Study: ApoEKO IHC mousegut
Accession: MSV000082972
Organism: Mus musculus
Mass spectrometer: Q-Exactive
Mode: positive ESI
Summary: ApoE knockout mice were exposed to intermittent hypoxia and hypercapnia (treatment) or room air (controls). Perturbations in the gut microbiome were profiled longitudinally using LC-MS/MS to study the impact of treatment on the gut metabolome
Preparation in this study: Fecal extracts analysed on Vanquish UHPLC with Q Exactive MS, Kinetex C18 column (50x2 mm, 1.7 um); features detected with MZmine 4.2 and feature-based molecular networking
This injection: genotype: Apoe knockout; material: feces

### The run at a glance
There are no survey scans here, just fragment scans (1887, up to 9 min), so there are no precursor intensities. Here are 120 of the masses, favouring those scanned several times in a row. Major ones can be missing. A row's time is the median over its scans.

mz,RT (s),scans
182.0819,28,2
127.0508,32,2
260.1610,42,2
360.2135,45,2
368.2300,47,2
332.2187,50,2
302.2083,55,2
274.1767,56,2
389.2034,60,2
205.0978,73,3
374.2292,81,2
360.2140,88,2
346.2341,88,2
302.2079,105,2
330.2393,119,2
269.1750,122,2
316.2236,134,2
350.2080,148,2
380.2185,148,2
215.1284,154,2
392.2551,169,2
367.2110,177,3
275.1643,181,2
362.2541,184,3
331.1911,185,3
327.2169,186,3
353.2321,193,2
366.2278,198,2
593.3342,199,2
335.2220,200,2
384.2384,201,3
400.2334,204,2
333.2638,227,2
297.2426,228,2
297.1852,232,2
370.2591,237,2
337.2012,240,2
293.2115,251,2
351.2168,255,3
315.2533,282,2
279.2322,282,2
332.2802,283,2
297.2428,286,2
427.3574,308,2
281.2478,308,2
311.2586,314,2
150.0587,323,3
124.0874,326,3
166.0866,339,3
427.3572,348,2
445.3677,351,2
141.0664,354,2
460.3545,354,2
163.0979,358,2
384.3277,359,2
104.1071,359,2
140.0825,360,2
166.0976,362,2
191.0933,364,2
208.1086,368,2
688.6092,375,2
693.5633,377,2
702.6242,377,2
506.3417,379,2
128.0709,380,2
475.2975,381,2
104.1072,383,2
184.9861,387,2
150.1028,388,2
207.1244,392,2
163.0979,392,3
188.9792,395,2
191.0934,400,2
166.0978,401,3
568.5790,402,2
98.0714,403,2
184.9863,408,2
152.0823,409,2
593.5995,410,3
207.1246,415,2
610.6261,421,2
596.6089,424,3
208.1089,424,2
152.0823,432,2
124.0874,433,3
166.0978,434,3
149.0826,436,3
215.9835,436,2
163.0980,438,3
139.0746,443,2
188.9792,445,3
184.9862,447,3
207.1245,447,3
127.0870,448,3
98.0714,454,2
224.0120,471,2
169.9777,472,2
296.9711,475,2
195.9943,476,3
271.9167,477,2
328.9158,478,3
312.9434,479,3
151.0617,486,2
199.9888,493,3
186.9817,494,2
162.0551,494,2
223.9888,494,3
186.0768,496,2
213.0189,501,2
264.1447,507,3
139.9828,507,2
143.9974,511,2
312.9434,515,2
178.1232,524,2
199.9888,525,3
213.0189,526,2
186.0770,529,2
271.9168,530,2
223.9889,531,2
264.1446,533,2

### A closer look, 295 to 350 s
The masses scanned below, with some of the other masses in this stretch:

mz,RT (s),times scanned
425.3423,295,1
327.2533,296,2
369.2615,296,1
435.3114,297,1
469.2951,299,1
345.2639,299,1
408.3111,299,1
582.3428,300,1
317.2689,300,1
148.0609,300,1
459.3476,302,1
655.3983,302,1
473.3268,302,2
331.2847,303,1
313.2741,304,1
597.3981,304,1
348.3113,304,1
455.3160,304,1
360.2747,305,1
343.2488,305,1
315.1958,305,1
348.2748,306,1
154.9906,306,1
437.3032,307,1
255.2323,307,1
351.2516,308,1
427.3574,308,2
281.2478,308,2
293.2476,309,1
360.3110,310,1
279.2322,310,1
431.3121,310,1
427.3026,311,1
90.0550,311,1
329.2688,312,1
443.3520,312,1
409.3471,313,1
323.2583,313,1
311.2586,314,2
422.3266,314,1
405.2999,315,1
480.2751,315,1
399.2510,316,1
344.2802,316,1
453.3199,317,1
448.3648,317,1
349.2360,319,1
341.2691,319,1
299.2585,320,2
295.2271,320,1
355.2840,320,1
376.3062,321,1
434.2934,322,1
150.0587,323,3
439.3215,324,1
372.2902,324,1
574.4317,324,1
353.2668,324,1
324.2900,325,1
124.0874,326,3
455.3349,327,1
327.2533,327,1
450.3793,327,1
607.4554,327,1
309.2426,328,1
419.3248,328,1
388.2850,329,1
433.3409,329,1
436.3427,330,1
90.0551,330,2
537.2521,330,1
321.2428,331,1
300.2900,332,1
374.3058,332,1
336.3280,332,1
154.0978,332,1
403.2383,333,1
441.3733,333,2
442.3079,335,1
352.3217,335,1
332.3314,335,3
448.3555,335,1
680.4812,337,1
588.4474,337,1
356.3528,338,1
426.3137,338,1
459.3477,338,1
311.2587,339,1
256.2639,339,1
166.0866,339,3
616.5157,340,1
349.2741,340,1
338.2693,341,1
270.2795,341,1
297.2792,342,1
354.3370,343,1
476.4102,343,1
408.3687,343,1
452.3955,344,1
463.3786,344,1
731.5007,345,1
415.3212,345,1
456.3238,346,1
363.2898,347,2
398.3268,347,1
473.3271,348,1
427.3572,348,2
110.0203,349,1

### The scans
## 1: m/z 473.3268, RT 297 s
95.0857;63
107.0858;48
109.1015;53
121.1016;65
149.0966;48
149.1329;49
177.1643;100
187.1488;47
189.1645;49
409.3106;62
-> Level 3: related to the [M+H]+ ion of Platanic acid, CC(=O)C1CCC2(C(=O)O)CCC3(C)C(CCC4C5(C)CCC(O)C(C)(C)C5CCC43C)C12, with +O -H2 (+13.9793 Da). Likely C29H44O5, observed as [M+H]+. The scaffold is a hypothesis.
Peak assignments:
  409.3106 C28H41O2+ (loss of CH2O2 + H2O)
  189.1645 C14H21+
  187.1488 C14H19+
  177.1643 C13H21+
  149.1329 C11H17+
  149.0966 C10H13O+
  121.1016 C9H13+
  109.1015 C8H13+
  107.0858 C8H11+
  95.0857 C7H11+

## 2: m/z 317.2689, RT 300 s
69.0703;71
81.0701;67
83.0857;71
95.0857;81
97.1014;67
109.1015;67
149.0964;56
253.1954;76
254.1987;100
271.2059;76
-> The ion is C18H37O4+.
Peak assignments:
  149.0964 C10H13O+
  109.1015 C8H13+
  97.1014 C7H13+
  95.0857 C7H11+
  83.0857 C6H11+
  81.0701 C6H9+
  69.0703 C5H9+

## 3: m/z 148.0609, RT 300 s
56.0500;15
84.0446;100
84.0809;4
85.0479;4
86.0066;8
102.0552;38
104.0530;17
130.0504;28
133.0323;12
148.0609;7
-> [M+H]+ of C5H9NO4; probably glutamic acid, NC(CCC(=O)O)C(=O)O or a near isomer.
Peak assignments:
  148.0609 C5H10NO4+ (precursor)
  130.0504 C5H8NO3+ (loss of H2O)
  102.0552 C4H8NO2+ (loss of CH2O2)
  84.0446 C4H6NO+ (loss of CH2O2 + H2O)
  56.0500 C3H6N+ (loss of C2H4O4)
Ranked candidates for C5H9NO4 [M+H]+:
  0.45 glutamic acid, NC(CCC(=O)O)C(=O)O
  0.55 none of these

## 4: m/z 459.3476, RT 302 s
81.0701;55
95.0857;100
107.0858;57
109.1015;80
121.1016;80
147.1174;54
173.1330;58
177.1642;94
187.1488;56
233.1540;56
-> By mass alone: 173.1330 C13H17+, 147.1174 C11H15+, 121.1016 C9H13+, 109.1015 C8H13+, 107.0858 C8H11+, 95.0857 C7H11+, 81.0701 C6H9+.

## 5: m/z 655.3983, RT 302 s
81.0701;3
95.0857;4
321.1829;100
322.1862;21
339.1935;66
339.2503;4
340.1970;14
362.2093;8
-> Best ion formula, uncertain: C40H56NaO6+.
Peak assignments:
  339.2503 C18H36NaO4+
  339.1935 C20H28NaO3+
  321.1829 C20H26NaO2+

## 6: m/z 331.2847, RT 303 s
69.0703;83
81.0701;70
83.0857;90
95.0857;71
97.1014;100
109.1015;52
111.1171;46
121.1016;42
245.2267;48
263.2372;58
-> Ion C19H39O4+, likely [M+H]+ of C19H38O4; structure open.
Peak assignments:
  263.2372 C18H31O+
  245.2267 C18H29+
  121.1016 C9H13+
  111.1171 C8H15+
  109.1015 C8H13+
  97.1014 C7H13+
  95.0857 C7H11+
  83.0857 C6H11+
  81.0701 C6H9+
  69.0703 C5H9+
Ranked candidates for C19H38O4 [M+H]+:
  0.18 methyl 9,18-dihydroxyoctadecanoate, COC(=O)CCCCCCCC(O)CCCCCCCCCO
  0.16 methyl 10,18-dihydroxyoctadecanoate, COC(=O)CCCCCCCCC(O)CCCCCCCCO
  0.04 methyl 9,10-dihydroxyoctadecanoate, CCCCCCCCC(O)C(O)CCCCCCCC(=O)OC
  0.62 none of these

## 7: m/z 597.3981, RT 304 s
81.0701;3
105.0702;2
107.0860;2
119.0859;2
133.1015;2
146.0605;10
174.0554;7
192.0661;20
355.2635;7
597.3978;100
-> The ion is C31H58NaO9+. This ion alone may not settle the call.

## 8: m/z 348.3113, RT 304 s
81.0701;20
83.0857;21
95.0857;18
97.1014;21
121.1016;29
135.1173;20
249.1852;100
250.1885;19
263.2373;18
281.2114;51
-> Elutes with scan 6, and together they fit one molecule, C19H38O4, as [M+H]+ there and [M+NH4]+ here. So this ion is probably C19H42NO4+.
Peak assignments:
  263.2373 C18H31O+
  135.1173 C10H15+
  121.1016 C9H13+
  97.1014 C7H13+
  95.0857 C7H11+
  83.0857 C6H11+
  81.0701 C6H9+

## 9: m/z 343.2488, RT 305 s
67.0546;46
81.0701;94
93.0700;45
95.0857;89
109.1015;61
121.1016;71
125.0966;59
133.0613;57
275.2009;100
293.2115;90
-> Ion C19H35O5+, likely [M+H]+ of C19H34O5; structure open.
Peak assignments:
  293.2115 C18H29O3+
  275.2009 C18H27O2+
  125.0966 C8H13O+
  121.1016 C9H13+
  109.1015 C8H13+
  95.0857 C7H11+
  93.0700 C7H9+
  81.0701 C6H9+
  67.0546 C5H7+
Ranked candidates for C19H34O5 [M+H]+:
  0.09 13-Hydroxy-9-methoxy-10-oxo-11-octadecenoic acid, CCCCCC(O)C=CC(=O)C(CCCCCCCC(=O)O)OC
  0.91 none of these

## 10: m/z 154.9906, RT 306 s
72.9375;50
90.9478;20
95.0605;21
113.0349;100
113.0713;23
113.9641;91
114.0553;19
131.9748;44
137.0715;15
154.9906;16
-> Probably not a sample metabolite as such: iron adduct ion, FeC4H7N2O+.

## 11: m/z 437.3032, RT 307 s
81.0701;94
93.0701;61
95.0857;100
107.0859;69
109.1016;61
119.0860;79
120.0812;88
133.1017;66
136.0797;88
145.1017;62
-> Candidate ion formulas, none certain: C24H41N2O5+, score 0.75. Top candidate: [M+H]+ of C24H40N2O5. If C24H41N2O5+: fragments: 145.1017 C11H13+, 133.1017 C10H13+, 120.0812 C8H10N+, 119.0860 C9H11+, 109.1016 C8H13+, 107.0859 C8H11+, 95.0857 C7H11+, 93.0701 C7H9+, 81.0701 C6H9+.

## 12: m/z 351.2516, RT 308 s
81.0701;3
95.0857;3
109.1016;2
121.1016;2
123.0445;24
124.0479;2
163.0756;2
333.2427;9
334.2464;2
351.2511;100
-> By mass alone: 123.0445 C7H7O2+, 121.1016 C9H13+, 109.1016 C8H13+, 95.0857 C7H11+, 81.0701 C6H9+. Candidate ion formulas, none certain: C19H36NaO4+, score 0.26. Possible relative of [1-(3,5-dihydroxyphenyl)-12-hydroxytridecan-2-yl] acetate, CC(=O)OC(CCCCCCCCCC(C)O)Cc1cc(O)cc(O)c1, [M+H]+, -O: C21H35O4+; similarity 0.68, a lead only.

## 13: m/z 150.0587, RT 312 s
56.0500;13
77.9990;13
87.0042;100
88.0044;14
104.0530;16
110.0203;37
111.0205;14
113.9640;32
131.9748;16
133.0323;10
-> The ion is C5H12NO2S+. Some main peaks are unassigned, so the spectrum may be mixed.

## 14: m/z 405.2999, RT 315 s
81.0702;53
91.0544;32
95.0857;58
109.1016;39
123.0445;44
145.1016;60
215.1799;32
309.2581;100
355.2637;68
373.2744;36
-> Tentatively methyl (3alpha)-3-hydroxy-12-oxocholan-24-oate, COC(=O)CCC(C)C1CCC2C3CCC4CC(O)CCC4(C)C3CC(=O)C12C or a related isomer (C25H40O4, [M+H]+).
Peak assignments:
  373.2744 C24H37O3+ (loss of CH4O)
  355.2637 C24H35O2+
  309.2581 C23H33+
  215.1799 C16H23+ (loss of C9H18O4)
  145.1016 C11H13+
  123.0445 C7H7O2+
  109.1016 C8H13+
  95.0857 C7H11+
  91.0544 C7H7+
  81.0702 C6H9+

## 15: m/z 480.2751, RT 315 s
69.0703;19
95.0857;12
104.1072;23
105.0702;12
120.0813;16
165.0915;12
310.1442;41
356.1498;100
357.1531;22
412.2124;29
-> Precursor loses C5H8 to 412.2124. By mass alone: 120.0813 C8H10N+, 105.0702 C8H9+, 104.1072 C5H14NO+, 95.0857 C7H11+, 69.0703 C5H9+.

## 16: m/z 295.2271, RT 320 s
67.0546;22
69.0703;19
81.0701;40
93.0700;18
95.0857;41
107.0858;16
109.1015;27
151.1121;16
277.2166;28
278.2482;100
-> The ion is C18H31O3+.
Peak assignments:
  277.2166 C18H29O2+ (loss of H2O)
  151.1121 C10H15O+ (loss of C8H16O2)
  109.1015 C8H13+ (loss of C10H18O3)
  107.0858 C8H11+ (loss of C10H20O3)
  95.0857 C7H11+
  93.0700 C7H9+
  81.0701 C6H9+
  69.0703 C5H9+
  67.0546 C5H7+

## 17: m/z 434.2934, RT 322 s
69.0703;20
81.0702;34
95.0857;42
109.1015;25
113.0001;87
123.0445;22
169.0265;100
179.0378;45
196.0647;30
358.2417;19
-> The ion is C22H44NO5S+.
Peak assignments:
  358.2417 C19H36NO3S+ (loss of C3H8O2)
  196.0647 C6H14NO4S+
  179.0378 C6H11O4S+
  123.0445 C7H7O2+
  109.1015 C8H13+
  95.0857 C7H11+
  81.0702 C6H9+
  69.0703 C5H9+

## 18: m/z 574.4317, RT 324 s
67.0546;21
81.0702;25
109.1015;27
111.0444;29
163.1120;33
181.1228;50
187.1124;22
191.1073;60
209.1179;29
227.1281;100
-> Candidate ion formulas, none certain: C31H60NO8+, score 0.64. If C31H60NO8+: assigned product ions: 227.1281 C12H19O4+, 209.1179 C12H17O3+, 191.1073 C12H15O2+, 187.1124 C13H15O+, 181.1228 C11H17O2+, 163.1120 C11H15O+, 111.0444 C6H7O2+, 109.1015 C8H13+, 81.0702 C6H9+, 67.0546 C5H7+.

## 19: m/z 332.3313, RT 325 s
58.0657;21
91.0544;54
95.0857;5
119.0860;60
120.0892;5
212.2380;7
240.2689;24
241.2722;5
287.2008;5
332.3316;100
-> Best ion formula, uncertain: C23H42N+.
Peak assignments:
  332.3316 C23H42N+ (precursor)
  240.2689 C16H34N+ (loss of C7H8)
  212.2380 C14H30N+ (loss of C9H12)
  119.0860 C9H11+
  95.0857 C7H11+
  91.0544 C7H7+
  58.0657 C3H8N+
Ranked candidates for C23H42N [M]+:
  0.27 dodecyl-[(4-ethylphenyl)methyl]-dimethylazanium, CCCCCCCCCCCC[N+](C)(C)Cc1ccc(CC)cc1
  0.08 Benzyl-dimethyl-tetradecylammonium, CCCCCCCCCCCCCC[N+](C)(C)Cc1ccccc1
  0.06 dodecyl-dimethyl-(1-phenylpropan-2-yl)azanium, CCCCCCCCCCCC[N+](C)(C)C(C)Cc1ccccc1
  0.59 none of these

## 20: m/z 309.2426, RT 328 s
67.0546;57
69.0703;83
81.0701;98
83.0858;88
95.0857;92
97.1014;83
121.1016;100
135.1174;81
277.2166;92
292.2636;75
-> The ion is C19H33O3+. Class: Fatty Acyls.
Peak assignments:
  277.2166 C18H29O2+ (loss of CH4O)
  135.1174 C10H15+ (loss of C9H18O3)
  121.1016 C9H13+ (loss of C10H20O3)
  97.1014 C7H13+
  95.0857 C7H11+
  83.0858 C6H11+
  81.0701 C6H9+
  69.0703 C5H9+
  67.0546 C5H7+

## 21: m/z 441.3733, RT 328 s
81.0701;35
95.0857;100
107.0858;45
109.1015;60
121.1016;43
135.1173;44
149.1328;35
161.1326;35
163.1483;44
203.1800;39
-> [M+H]+ of Soyaspongenol C (C30H48O2); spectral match. CC1(C)C=CC2(C)CCC3(C)C(=CCC4C5(C)CCC(O)C(C)(CO)C5CCC43C)C2C1.
Peak assignments:
  203.1800 C15H23+
  163.1483 C12H19+
  161.1326 C12H17+
  149.1328 C11H17+
  135.1173 C10H15+
  121.1016 C9H13+
  109.1015 C8H13+
  107.0858 C8H11+
  95.0857 C7H11+
  81.0701 C6H9+

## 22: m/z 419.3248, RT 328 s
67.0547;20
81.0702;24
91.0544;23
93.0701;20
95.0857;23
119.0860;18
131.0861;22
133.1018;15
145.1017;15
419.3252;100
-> By mass alone: 145.1017 C11H13+, 133.1018 C10H13+, 131.0861 C10H11+, 119.0860 C9H11+, 95.0857 C7H11+, 93.0701 C7H9+, 91.0544 C7H7+, 81.0702 C6H9+, 67.0547 C5H7+.

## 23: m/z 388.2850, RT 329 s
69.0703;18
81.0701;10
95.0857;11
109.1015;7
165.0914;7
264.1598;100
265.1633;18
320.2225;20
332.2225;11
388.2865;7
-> Ion C24H38NO3+, likely [M+H]+ of C24H37NO3; structure open.
Peak assignments:
  388.2865 C24H38NO3+ (precursor)
  332.2225 C20H30NO3+ (loss of C4H8)
  320.2225 C19H30NO3+ (loss of C5H8)
  264.1598 C15H22NO3+ (loss of C9H16)
  165.0914 C10H13O2+
  109.1015 C8H13+
  95.0857 C7H11+
  81.0701 C6H9+
  69.0703 C5H9+

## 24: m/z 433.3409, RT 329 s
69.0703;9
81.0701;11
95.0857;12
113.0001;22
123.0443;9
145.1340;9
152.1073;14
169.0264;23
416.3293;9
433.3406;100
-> By mass alone: 145.1340 C7H17N2O+, 95.0857 C7H11+, 81.0701 C6H9+, 69.0703 C5H9+.

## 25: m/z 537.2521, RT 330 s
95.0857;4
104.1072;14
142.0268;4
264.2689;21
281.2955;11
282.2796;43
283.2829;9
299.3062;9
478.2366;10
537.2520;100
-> By mass alone: 104.1072 C5H14NO+, 95.0857 C7H11+.

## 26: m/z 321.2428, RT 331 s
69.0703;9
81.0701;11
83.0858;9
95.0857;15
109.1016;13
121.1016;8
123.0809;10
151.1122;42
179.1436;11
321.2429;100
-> By mass alone: 151.1122 C10H15O+, 123.0809 C8H11O+, 121.1016 C9H13+, 109.1016 C8H13+, 95.0857 C7H11+, 83.0858 C6H11+, 81.0701 C6H9+, 69.0703 C5H9+.

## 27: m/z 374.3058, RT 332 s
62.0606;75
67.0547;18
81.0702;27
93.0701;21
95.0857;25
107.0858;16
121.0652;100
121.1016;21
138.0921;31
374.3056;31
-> NAE 22:5, C24H39NO2, [M+H]+; N-acylethanolamine by its class-specific fragments.
Peak assignments:
  374.3056 C24H40NO2+ (precursor)
  138.0921 C8H12NO+
  121.1016 C9H13+
  121.0652 C8H9O+
  107.0858 C8H11+
  95.0857 C7H11+
  93.0701 C7H9+
  81.0702 C6H9+
  67.0547 C5H7+
  62.0606 C2H8NO+

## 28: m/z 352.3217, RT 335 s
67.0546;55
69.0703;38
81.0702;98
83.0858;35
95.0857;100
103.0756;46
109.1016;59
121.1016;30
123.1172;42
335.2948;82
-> The ion is C22H42NO2+.
Peak assignments:
  335.2948 C22H39O2+ (loss of NH3)
  123.1172 C9H15+
  121.1016 C9H13+
  109.1016 C8H13+
  103.0756 C5H11O2+
  95.0857 C7H11+
  83.0858 C6H11+
  81.0702 C6H9+
  69.0703 C5H9+
  67.0546 C5H7+

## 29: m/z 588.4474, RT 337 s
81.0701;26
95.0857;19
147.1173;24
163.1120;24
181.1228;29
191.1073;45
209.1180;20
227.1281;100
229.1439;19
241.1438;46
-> Candidate ion formulas, none certain: C32H62NO8+, score 0.77. Top candidate: [M+NH4]+ of C32H58O8. If C32H62NO8+: fragments: 241.1438 C13H21O4+, 229.1439 C12H21O4+, 227.1281 C12H19O4+, 209.1180 C12H17O3+, 191.1073 C12H15O2+, 181.1228 C11H17O2+, 163.1120 C11H15O+, 147.1173 C11H15+, 95.0857 C7H11+, 81.0701 C6H9+.

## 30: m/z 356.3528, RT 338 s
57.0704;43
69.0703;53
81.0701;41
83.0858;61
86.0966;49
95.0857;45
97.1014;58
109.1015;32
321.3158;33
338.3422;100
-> Ion C22H46NO2+, likely [M+H]+ of C22H45NO2; structure open.
Peak assignments:
  338.3422 C22H44NO+ (loss of H2O)
  321.3158 C22H41O+ (loss of H2O + NH3)
  109.1015 C8H13+
  97.1014 C7H13+
  95.0857 C7H11+
  86.0966 C5H12N+
  83.0858 C6H11+
  81.0701 C6H9+
  69.0703 C5H9+
  57.0704 C4H9+

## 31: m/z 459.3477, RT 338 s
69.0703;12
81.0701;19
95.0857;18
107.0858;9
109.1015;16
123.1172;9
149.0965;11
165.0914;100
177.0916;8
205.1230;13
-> Ion C29H47O4+, likely [M+H]+ of C29H46O4; structure open.
Peak assignments:
  205.1230 C13H17O2+
  177.0916 C11H13O2+
  165.0914 C10H13O2+
  149.0965 C10H13O+
  123.1172 C9H15+
  109.1015 C8H13+
  107.0858 C8H11+
  95.0857 C7H11+
  81.0701 C6H9+
  69.0703 C5H9+
Ranked candidates for C29H46O4 [M+H]+:
  0.09 CC(=CCCC(C)CCCC(C)CCCC1(C)CCc2c(C)c(O)c(C)c(C)c2O1)C(=O)O (in silico)
  0.07 Cc1c(C)c2c(c(C=O)c1O)CCC(C)(C(=O)CCC(C)CCCC(C)CCCC(C)C)O2
  0.04 Cc1c(C)c2c(c(C)c1OCCCCC(=O)O)CCC(C)(C=CCC(C)CCCC(C)C)O2
  0.80 none of these

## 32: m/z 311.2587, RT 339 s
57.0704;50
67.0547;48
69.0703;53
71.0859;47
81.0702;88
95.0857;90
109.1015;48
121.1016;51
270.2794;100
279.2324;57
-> Precursor loses CH4O to 279.2324. By mass alone: 121.1016 C9H13+, 109.1015 C8H13+, 95.0857 C7H11+, 81.0702 C6H9+, 71.0859 C5H11+, 69.0703 C5H9+, 67.0547 C5H7+, 57.0704 C4H9+.

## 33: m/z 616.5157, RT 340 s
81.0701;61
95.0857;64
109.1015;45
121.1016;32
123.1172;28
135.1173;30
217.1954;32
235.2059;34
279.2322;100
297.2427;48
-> The ion is C35H70NO7+. Class: Fatty Acyls.
Peak assignments:
  297.2427 C18H33O3+
  279.2322 C18H31O2+
  235.2059 C16H27O+
  217.1954 C16H25+
  135.1173 C10H15+
  123.1172 C9H15+
  121.1016 C9H13+
  109.1015 C8H13+
  95.0857 C7H11+
  81.0701 C6H9+

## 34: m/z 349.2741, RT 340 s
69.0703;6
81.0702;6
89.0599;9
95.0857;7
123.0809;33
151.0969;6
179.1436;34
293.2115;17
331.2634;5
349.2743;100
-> The ion is C22H37O3+.
Peak assignments:
  349.2743 C22H37O3+ (precursor)
  331.2634 C22H35O2+ (loss of H2O)
  293.2115 C18H29O3+ (loss of C4H8)
  179.1436 C12H19O+ (loss of C10H18O2)
  123.0809 C8H11O+
  95.0857 C7H11+
  81.0702 C6H9+
  69.0703 C5H9+

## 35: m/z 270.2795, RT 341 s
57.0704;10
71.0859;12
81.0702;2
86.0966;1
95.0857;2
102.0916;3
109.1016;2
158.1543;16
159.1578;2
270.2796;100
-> Ion C17H36NO+, likely [M+H]+ of C17H35NO; structure open.
Peak assignments:
  270.2796 C17H36NO+ (precursor)
  158.1543 C9H20NO+ (loss of C8H16)
  109.1016 C8H13+
  102.0916 C5H12NO+ (loss of C12H24)
  95.0857 C7H11+
  86.0966 C5H12N+ (loss of C12H24O)
  81.0702 C6H9+
  71.0859 C5H11+ (loss of C12H25NO)
  57.0704 C4H9+
Ranked candidates for C17H35NO [M+H]+:
  0.28 N,N-bis(2-ethylhexyl)formamide, CCCCC(CC)CN(C=O)CC(CC)CCCC
  0.06 N,N-dioctylformamide, CCCCCCCCN(C=O)CCCCCCCC
  0.04 N-octylnonanamide, CCCCCCCCNC(=O)CCCCCCCC
  0.62 none of these

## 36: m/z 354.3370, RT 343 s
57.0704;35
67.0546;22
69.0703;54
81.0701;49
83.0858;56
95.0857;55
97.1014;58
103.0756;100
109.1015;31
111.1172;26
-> The ion is C22H44NO2+.
Peak assignments:
  111.1172 C8H15+
  109.1015 C8H13+
  103.0756 C5H11O2+
  97.1014 C7H13+
  95.0857 C7H11+
  83.0858 C6H11+
  81.0701 C6H9+
  69.0703 C5H9+
  67.0546 C5H7+
  57.0704 C4H9+

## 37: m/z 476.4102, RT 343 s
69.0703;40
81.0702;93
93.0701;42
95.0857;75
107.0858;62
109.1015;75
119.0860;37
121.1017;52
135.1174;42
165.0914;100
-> Ion C30H54NO3+, likely [M+NH4]+ of C30H50O3; structure open. Class: Prenol lipids.
Peak assignments:
  165.0914 C10H13O2+
  135.1174 C10H15+
  121.1017 C9H13+
  119.0860 C9H11+
  109.1015 C8H13+
  107.0858 C8H11+
  95.0857 C7H11+
  93.0701 C7H9+
  81.0702 C6H9+
  69.0703 C5H9+

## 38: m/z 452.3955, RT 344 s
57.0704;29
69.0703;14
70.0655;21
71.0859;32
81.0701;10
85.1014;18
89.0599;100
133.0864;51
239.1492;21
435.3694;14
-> The ion is C24H54NO6+.
Peak assignments:
  435.3694 C24H51O6+ (loss of NH3)
  239.1492 C10H23O6+
  85.1014 C6H13+
  81.0701 C6H9+
  71.0859 C5H11+
  69.0703 C5H9+
  57.0704 C4H9+

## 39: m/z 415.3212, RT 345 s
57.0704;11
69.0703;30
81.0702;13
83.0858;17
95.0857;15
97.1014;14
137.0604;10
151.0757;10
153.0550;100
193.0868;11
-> The ion is C27H43O3+.
Peak assignments:
  193.0868 C11H13O3+
  153.0550 C8H9O3+
  151.0757 C9H11O2+
  137.0604 C8H9O2+
  97.1014 C7H13+
  95.0857 C7H11+
  83.0858 C6H11+
  81.0702 C6H9+
  69.0703 C5H9+
  57.0704 C4H9+

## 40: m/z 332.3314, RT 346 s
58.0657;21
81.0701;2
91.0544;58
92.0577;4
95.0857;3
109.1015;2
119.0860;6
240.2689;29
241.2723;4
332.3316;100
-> [M]+ of C23H42N: Benzyl-dimethyl-tetradecylammonium, CCCCCCCCCCCCCC[N+](C)(C)Cc1ccccc1, or an isomer much like it.
Peak assignments:
  332.3316 C23H42N+ (precursor)
  240.2689 C16H34N+ (loss of C7H8)
  119.0860 C9H11+
  95.0857 C7H11+
  91.0544 C7H7+
  81.0701 C6H9+
  58.0657 C3H8N+

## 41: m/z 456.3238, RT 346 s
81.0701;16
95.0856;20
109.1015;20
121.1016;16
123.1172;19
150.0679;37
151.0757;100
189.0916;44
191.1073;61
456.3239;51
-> By mass alone: 123.1172 C9H15+, 121.1016 C9H13+, 109.1015 C8H13+, 95.0856 C7H11+, 81.0701 C6H9+. Candidate ion formulas, none certain: C27H42N3O3+, score 0.17.

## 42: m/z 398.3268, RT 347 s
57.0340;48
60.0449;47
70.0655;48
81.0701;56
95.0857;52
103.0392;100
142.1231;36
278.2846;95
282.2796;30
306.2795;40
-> Best ion formula, uncertain: C23H44NO4+.
Peak assignments:
  306.2795 C20H36NO+ (loss of C3H8O3)
  282.2796 C18H36NO+ (loss of C5H8O3)
  278.2846 C19H36N+ (loss of C4H8O4)
  142.1231 C8H16NO+
  103.0392 C4H7O3+
  95.0857 C7H11+
  81.0701 C6H9+
  70.0655 C4H8N+
  60.0449 C2H6NO+
  57.0340 C3H5O+

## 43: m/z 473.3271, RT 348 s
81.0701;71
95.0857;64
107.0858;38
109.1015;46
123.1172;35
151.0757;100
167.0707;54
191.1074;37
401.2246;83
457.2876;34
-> The ion is C29H45O5+.
Peak assignments:
  191.1074 C12H15O2+
  167.0707 C9H11O3+
  151.0757 C9H11O2+
  123.1172 C9H15+
  109.1015 C8H13+
  107.0858 C8H11+
  95.0857 C7H11+
  81.0701 C6H9+

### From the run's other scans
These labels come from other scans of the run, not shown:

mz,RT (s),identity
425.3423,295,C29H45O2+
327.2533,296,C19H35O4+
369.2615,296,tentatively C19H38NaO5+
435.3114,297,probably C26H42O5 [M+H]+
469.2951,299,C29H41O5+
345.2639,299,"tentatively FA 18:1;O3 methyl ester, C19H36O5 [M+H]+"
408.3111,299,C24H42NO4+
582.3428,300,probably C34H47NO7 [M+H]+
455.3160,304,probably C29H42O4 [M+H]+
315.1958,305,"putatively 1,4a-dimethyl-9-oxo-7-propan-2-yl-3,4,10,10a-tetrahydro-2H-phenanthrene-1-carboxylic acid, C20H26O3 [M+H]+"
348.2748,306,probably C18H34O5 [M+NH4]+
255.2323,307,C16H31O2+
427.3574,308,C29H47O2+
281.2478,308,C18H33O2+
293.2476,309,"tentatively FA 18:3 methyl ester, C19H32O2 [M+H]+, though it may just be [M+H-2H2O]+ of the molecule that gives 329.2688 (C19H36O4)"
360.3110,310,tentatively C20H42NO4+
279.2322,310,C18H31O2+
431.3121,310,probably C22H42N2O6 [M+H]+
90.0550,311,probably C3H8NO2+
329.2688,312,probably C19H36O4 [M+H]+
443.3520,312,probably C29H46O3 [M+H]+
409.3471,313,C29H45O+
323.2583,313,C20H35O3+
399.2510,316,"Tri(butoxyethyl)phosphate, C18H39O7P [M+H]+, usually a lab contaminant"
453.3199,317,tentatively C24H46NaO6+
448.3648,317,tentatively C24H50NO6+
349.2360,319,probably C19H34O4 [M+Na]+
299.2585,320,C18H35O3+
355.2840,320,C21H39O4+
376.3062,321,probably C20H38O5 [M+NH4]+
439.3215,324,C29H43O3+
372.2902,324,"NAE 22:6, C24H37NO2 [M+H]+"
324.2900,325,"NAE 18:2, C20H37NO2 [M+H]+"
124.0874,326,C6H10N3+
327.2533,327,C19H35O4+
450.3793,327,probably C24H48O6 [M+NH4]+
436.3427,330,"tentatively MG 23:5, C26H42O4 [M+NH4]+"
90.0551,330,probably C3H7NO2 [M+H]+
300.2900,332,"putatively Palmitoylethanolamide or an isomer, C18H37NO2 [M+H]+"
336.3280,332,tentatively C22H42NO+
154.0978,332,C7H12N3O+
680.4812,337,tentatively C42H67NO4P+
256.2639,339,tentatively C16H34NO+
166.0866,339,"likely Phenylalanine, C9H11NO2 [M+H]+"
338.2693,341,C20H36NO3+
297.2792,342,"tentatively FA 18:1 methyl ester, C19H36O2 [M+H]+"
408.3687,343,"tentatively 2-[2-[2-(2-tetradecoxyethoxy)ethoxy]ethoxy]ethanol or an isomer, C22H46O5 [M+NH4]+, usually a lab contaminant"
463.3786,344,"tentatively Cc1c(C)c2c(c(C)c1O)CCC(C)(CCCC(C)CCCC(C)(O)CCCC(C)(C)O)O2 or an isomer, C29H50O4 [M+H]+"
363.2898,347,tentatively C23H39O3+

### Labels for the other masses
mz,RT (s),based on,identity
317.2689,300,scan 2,C18H37O4+
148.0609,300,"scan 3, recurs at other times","likely glutamic acid or an isomer, C5H9NO4 [M+H]+ (perhaps background, or a peak's tail)"
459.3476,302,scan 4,unknown
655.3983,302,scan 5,tentatively C40H56NaO6+
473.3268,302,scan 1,probably C29H44O5 [M+H]+
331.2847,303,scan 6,probably C19H38O4 [M+H]+
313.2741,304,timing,probably [M+H-H2O]+ of the molecule that gives 331.2847 (C19H38O4)
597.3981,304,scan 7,probably C31H58NaO9+
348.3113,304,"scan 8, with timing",probably [M+NH4]+ of the molecule that gives 331.2847 (C19H38O4)
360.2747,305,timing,probably [M+NH4]+ of the molecule that gives 343.2488 (C19H34O5)
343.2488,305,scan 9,probably C19H34O5 [M+H]+
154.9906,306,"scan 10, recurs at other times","probably an iron adduct ion (perhaps background, or a peak's tail)"
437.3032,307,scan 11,unknown
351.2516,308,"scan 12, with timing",probably [M+Na]+ of the molecule that gives 329.2688 (C19H36O4)
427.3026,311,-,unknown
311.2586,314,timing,probably [M+H-H2O]+ of the molecule that gives 329.2688 (C19H36O4)
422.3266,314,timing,probably [M+NH4]+ of the molecule that gives 405.2999 (C25H40O4)
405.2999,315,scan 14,"tentatively methyl (3alpha)-3-hydroxy-12-oxocholan-24-oate or an isomer, C25H40O4 [M+H]+"
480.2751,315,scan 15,unknown
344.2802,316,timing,probably [M+NH4]+ of the molecule that gives 349.2360 (C19H34O4)
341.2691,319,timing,probably [M+H-H2O]+ of the molecule that gives 376.3062 (C20H38O5)
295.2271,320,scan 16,C18H31O3+
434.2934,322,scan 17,C22H44NO5S+
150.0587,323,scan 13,probably C5H12NO2S+ (the spectrum may be mixed)
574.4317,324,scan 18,unknown
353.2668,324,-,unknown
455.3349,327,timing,probably [M+Na]+ of the molecule that gives 450.3793 (C24H48O6)
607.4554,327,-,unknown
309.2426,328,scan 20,C19H33O3+
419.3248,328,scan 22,unknown
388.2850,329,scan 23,probably C24H37NO3 [M+H]+
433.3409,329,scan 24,unknown
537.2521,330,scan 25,unknown
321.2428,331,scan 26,unknown
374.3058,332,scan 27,"NAE 22:5, C24H39NO2 [M+H]+"
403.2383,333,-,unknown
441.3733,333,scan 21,"putatively Soyaspongenol C, C30H48O2 [M+H]+"
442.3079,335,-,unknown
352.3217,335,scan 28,C22H42NO2+
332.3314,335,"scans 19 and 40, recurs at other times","Benzyl-dimethyl-tetradecylammonium or an isomer, C23H42N [M]+, usually a lab contaminant (perhaps background, or a peak's tail)"
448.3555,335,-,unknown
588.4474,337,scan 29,unknown
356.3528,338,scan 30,probably C22H45NO2 [M+H]+
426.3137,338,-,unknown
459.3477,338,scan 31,probably C29H46O4 [M+H]+
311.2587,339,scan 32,unknown
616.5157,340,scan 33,C35H70NO7+
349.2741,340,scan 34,C22H37O3+
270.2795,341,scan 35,probably C17H35NO [M+H]+
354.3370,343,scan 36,C22H44NO2+
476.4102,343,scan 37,probably C30H50O3 [M+NH4]+
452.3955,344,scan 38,C24H54NO6+
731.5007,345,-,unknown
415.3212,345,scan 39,C27H43O3+
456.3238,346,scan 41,unknown
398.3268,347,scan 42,tentatively C23H44NO4+
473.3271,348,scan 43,C29H45O5+
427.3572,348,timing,probably [M+H-2H2O]+ of the molecule that gives 463.3786 (C29H50O4)
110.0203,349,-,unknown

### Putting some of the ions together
- At 303 s, 3 masses probably come from one molecule, C19H38O4: 331.2847 [M+H]+, 348.3113 [M+NH4]+ and 313.2741 [M+H-H2O]+.
- At 305 s, 2 masses probably come from one molecule, C19H34O5: 343.2488 [M+H]+ and 360.2747 [M+NH4]+.
- At 312 s, 3 masses probably come from one molecule, C19H36O4: 329.2688 [M+H]+, 351.2516 [M+Na]+ and 311.2586 [M+H-H2O]+.
- At 315 s, 2 masses probably come from one molecule, tentatively methyl (3alpha)-3-hydroxy-12-oxocholan-24-oate or an isomer (C25H40O4): 405.2999 [M+H]+ and 422.3266 [M+NH4]+.
- At 319 s, 2 masses probably come from one molecule, C19H34O4: 349.2360 [M+Na]+ and 344.2802 [M+NH4]+.
- At 321 s, 2 masses probably come from one molecule, C20H38O5: 376.3062 [M+NH4]+ and 341.2691 [M+H-H2O]+.
- At 327 s, 2 masses probably come from one molecule, C24H48O6: 450.3793 [M+NH4]+ and 455.3349 [M+Na]+.
- At 344 s, 2 masses probably come from one molecule, tentatively Cc1c(C)c2c(c(C)c1O)CCC(C)(CCCC(C)CCCC(C)(O)CCCC(C)(C)O)O2 or an isomer (C29H50O4): 463.3786 [M+H]+ and 427.3572 [M+H-2H2O]+.